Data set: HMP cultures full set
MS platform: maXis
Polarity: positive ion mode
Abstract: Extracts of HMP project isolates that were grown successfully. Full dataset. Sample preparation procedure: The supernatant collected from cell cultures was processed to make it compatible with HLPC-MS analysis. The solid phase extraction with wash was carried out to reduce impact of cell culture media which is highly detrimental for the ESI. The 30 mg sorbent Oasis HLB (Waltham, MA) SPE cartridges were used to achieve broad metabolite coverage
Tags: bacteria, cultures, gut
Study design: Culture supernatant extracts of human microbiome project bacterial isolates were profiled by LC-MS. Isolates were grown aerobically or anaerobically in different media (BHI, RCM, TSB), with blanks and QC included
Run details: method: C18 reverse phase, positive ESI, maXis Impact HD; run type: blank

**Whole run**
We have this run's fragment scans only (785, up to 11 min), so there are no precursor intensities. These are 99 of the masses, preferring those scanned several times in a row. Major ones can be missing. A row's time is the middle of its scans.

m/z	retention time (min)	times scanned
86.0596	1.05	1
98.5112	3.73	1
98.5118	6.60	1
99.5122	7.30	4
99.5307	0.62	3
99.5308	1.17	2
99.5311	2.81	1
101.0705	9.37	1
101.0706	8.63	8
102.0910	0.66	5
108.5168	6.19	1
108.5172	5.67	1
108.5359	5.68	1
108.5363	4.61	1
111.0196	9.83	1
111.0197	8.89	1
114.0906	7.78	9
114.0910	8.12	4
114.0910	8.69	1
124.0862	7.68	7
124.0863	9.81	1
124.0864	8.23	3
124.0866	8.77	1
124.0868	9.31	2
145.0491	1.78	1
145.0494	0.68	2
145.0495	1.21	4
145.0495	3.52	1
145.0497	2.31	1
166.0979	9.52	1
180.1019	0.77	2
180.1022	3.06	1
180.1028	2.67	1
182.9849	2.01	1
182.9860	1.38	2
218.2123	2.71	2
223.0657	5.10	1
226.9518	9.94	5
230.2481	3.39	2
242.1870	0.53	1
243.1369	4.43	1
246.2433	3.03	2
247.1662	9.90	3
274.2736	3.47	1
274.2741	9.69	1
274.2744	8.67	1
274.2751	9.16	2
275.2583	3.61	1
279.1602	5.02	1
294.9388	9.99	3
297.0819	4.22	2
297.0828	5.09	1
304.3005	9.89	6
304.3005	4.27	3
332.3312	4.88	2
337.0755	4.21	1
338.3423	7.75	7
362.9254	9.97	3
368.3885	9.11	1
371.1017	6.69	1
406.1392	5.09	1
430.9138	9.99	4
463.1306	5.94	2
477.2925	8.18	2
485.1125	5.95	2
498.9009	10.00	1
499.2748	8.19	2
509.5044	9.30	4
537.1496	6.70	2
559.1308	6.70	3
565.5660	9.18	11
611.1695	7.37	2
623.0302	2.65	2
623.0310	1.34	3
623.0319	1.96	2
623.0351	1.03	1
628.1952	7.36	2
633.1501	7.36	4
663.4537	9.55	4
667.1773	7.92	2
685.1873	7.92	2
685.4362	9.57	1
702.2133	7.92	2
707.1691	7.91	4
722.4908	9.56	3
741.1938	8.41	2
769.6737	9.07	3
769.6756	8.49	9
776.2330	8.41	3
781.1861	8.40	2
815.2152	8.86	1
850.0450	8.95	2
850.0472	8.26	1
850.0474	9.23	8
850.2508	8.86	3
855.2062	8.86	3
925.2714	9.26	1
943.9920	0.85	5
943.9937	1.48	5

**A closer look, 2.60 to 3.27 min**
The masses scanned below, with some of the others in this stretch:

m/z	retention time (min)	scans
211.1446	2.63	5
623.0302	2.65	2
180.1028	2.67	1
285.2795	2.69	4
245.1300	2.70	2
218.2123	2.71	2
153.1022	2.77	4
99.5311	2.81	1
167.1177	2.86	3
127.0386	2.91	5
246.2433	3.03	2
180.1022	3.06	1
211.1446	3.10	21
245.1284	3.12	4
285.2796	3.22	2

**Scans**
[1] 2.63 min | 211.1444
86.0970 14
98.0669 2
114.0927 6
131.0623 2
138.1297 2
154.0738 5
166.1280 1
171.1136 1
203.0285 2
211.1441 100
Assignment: Ion C11H19N2O2+, likely [M+H]+ of C11H18N2O2; structure open.
Peaks: 86.0970: C5H12N+; 154.0738: C7H10N2O2+•; 171.1136: C8H15N2O2+ (C3H4 lost); 211.1441: C11H19N2O2+ precursor
Candidates for C11H18N2O2 [M+H]+, with the chance of each: Cyclo(proline-leucine), CC(C)CC1NC(=O)C2CCCN2C1=O 8%; CCCCC1NC(=O)C2CCCN2C1=O 6%; something else 86%

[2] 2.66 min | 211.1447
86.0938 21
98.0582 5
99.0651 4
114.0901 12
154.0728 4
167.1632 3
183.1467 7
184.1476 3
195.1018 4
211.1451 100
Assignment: Ion formula probably C11H19N2O2+.

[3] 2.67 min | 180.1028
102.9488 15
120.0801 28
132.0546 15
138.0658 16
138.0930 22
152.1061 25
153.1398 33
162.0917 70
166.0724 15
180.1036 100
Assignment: Losses from the precursor: H2O to 162.0917, C2H2O to 138.0930. By mass alone: 120.0801 C8H10N+. Commonly read as 120.0801 (phenylalanine immonium), though other structures fit.

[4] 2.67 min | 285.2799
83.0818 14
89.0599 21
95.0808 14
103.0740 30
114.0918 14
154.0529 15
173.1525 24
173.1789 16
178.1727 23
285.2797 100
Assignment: Ion formula probably C18H37O2+.

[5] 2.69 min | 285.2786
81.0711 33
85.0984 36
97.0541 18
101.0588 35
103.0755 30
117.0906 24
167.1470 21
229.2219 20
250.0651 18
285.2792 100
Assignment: Ion formula probably C18H37O2+. Some main peaks are unassigned, so the spectrum may be mixed.

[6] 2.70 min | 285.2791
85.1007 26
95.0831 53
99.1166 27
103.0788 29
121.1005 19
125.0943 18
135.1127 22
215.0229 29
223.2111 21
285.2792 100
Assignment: Ion formula probably C18H37O2+. Some main peaks are unassigned, so the spectrum may be mixed.

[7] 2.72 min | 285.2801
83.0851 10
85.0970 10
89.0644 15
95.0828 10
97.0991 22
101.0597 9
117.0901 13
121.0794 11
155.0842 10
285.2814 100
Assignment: By mass alone: 83.0851 C6H11+.

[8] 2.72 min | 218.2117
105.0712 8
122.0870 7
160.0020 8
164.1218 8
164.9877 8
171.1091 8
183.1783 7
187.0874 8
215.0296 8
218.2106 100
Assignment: Ion formula probably C12H28NO2+. This scan alone may not settle the call.

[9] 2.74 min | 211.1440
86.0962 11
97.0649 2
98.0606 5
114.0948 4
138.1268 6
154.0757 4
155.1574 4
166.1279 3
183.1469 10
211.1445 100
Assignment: Tentatively Cyclo(proline-leucine), CC(C)CC1NC(=O)C2CCCN2C1=O or a related isomer (C11H18N2O2, [M+H]+).

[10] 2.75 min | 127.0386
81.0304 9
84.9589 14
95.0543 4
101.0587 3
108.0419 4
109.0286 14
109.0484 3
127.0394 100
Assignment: Composition C6H7O3+; not identified further.

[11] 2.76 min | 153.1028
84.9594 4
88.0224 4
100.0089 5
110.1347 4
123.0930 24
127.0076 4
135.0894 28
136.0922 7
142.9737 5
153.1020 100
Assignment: Composition C8H13N2O+; not identified further. This scan alone may not settle the call.

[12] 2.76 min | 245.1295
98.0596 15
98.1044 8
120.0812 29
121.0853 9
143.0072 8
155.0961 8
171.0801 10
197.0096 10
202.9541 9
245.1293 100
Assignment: Ion formula probably C14H17N2O2+. This scan alone may not settle the call.

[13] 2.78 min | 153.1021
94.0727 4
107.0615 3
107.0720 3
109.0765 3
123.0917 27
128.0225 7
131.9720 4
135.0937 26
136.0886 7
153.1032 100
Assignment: Composition C8H13N2O+; not identified further. This scan alone may not settle the call.

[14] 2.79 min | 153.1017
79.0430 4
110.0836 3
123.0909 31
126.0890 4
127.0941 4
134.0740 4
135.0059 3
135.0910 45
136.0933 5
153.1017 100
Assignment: Ion C8H13N2O+, likely [M+H]+ of C8H12N2O; structure open. This scan alone may not settle the call.
Peaks: 123.0909: C7H11N2+ (CH2O lost); 135.0910: C8H11N2+ (H2O lost); 153.1017: C8H13N2O+ precursor
Candidates for C8H12N2O [M+H]+, with the chance of each: Cc1cnc(CCO)c(C)n1 (in silico) 7%; CCc1cnc(CCO)cn1 (in silico) 5%; CCc1cncc(CCO)n1 (in silico) 5%; something else 83%

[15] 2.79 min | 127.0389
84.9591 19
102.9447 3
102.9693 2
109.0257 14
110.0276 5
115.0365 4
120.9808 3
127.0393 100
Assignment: Ion formula probably C6H7O3+. This scan alone may not settle the call.

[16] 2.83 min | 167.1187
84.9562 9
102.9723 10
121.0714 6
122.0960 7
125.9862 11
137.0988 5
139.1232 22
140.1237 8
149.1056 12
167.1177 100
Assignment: Ion formula probably C9H15N2O+. This scan alone may not settle the call.

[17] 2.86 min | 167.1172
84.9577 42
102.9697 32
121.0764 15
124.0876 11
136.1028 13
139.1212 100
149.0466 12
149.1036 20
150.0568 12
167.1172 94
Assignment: Ion formula probably C9H15N2O+. This scan alone may not settle the call.

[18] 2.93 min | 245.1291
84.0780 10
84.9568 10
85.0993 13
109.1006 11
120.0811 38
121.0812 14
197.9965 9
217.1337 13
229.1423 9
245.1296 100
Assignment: Ion formula probably C14H17N2O2+.

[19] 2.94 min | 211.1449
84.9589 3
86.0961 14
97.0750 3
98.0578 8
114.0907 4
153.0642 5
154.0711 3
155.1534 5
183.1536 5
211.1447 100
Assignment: Tentatively Cyclo(proline-leucine), CC(C)CC1NC(=O)C2CCCN2C1=O or a related isomer (C11H18N2O2, [M+H]+).

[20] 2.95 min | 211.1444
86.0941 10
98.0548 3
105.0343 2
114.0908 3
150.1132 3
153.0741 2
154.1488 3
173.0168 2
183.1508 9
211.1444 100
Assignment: Ion formula probably C11H19N2O2+.

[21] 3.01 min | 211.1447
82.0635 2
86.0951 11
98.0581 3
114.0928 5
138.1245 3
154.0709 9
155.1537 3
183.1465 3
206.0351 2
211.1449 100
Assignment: Tentatively Cyclo(proline-leucine), CC(C)CC1NC(=O)C2CCCN2C1=O or a related isomer (C11H18N2O2, [M+H]+).

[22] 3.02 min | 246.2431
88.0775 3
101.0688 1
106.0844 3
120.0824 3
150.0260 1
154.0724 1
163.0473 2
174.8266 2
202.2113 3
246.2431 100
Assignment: Ion formula probably C14H32NO2+.

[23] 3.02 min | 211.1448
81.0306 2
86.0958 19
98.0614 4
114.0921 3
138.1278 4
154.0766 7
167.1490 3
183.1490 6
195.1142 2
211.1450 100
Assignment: Tentatively Cyclo(proline-leucine), CC(C)CC1NC(=O)C2CCCN2C1=O or a related isomer (C11H18N2O2, [M+H]+). Likely class: Carboxylic acids and derivatives.
Peaks: 86.0958: C5H12N+; 114.0921: C6H12NO+ (C5H7NO lost); 138.1278: C9H16N+ (C2H3NO2 lost); 183.1490: C10H19N2O+ (CO lost); 211.1450: C11H19N2O2+ precursor

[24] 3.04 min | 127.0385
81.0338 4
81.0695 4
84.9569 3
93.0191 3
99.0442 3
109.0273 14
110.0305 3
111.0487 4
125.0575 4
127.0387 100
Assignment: Composition C6H7O3+; not identified further.

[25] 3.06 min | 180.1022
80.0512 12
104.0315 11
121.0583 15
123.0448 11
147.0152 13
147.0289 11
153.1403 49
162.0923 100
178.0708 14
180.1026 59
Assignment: Ion C10H14NO2+, likely [M+H]+ of C10H13NO2; structure open.

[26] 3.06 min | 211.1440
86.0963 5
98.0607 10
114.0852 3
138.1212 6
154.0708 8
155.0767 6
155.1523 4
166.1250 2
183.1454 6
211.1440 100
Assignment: Tentatively Cyclo(proline-leucine), CC(C)CC1NC(=O)C2CCCN2C1=O or a related isomer (C11H18N2O2, [M+H]+).

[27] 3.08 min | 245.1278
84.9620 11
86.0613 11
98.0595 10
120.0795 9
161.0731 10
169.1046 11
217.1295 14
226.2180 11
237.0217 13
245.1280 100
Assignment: Ion C14H17N2O2+, likely [M+H]+ of C14H16N2O2; structure open.

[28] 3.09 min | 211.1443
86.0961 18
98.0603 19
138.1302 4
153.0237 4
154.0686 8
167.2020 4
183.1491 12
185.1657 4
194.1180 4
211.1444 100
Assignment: Tentatively Cyclo(proline-leucine), CC(C)CC1NC(=O)C2CCCN2C1=O or a related isomer (C11H18N2O2, [M+H]+).

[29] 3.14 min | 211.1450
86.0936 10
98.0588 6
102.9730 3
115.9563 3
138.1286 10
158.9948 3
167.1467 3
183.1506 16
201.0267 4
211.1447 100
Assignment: Ion formula probably C11H19N2O2+.

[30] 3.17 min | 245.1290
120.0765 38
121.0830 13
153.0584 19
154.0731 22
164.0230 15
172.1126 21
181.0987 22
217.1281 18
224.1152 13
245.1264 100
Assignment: Composition C14H17N2O2+; not identified further. This scan alone may not settle the call.

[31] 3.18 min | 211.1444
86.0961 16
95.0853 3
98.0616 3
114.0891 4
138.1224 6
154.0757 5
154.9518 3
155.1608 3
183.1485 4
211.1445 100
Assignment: Tentatively Cyclo(proline-leucine), CC(C)CC1NC(=O)C2CCCN2C1=O or a related isomer (C11H18N2O2, [M+H]+).

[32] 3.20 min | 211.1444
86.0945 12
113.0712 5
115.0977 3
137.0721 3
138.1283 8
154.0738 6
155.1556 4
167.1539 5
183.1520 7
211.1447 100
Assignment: Composition C11H19N2O2+; not identified further.

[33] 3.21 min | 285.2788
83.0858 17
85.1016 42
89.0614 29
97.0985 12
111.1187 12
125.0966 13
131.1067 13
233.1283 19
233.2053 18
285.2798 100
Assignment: Composition C18H37O2+; not identified further.

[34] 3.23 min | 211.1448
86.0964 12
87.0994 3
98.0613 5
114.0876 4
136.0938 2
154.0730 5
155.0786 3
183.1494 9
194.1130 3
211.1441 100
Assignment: Tentatively Cyclo(proline-leucine), CC(C)CC1NC(=O)C2CCCN2C1=O or a related isomer (C11H18N2O2, [M+H]+).

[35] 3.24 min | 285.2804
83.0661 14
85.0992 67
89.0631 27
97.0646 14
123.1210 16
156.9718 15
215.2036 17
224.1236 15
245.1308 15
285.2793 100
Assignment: Composition C18H37O2+; not identified further. This scan alone may not settle the call. Some main peaks are unassigned, so the spectrum may be mixed.

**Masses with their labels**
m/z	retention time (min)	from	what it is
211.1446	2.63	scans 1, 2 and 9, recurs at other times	tentatively Cyclo(proline-leucine) or an isomer, C11H18N2O2 [M+H]+ (perhaps background, or a peak's tail)
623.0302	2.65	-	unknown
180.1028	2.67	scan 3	unknown
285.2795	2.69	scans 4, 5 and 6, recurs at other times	tentatively C18H37O2+ (perhaps background, or a peak's tail)
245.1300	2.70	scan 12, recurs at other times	tentatively C14H17N2O2+ (perhaps background, or a peak's tail)
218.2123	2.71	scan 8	tentatively C12H28NO2+
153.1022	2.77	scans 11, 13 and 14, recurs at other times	probably C8H12N2O [M+H]+ (perhaps background, or a peak's tail)
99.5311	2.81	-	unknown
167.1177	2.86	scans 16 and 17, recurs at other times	tentatively C9H15N2O+ (perhaps background, or a peak's tail)
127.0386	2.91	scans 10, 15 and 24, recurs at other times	probably C6H7O3+ (perhaps background, or a peak's tail)
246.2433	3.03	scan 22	tentatively C14H32NO2+
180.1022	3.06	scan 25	probably C10H13NO2 [M+H]+
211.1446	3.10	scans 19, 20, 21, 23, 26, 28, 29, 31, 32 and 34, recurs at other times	tentatively Cyclo(proline-leucine) or an isomer, C11H18N2O2 [M+H]+ (perhaps background, or a peak's tail)
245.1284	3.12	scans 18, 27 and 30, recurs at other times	probably C14H16N2O2 [M+H]+ (perhaps background, or a peak's tail)
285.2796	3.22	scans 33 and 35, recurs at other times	probably C18H37O2+ (perhaps background, or a peak's tail)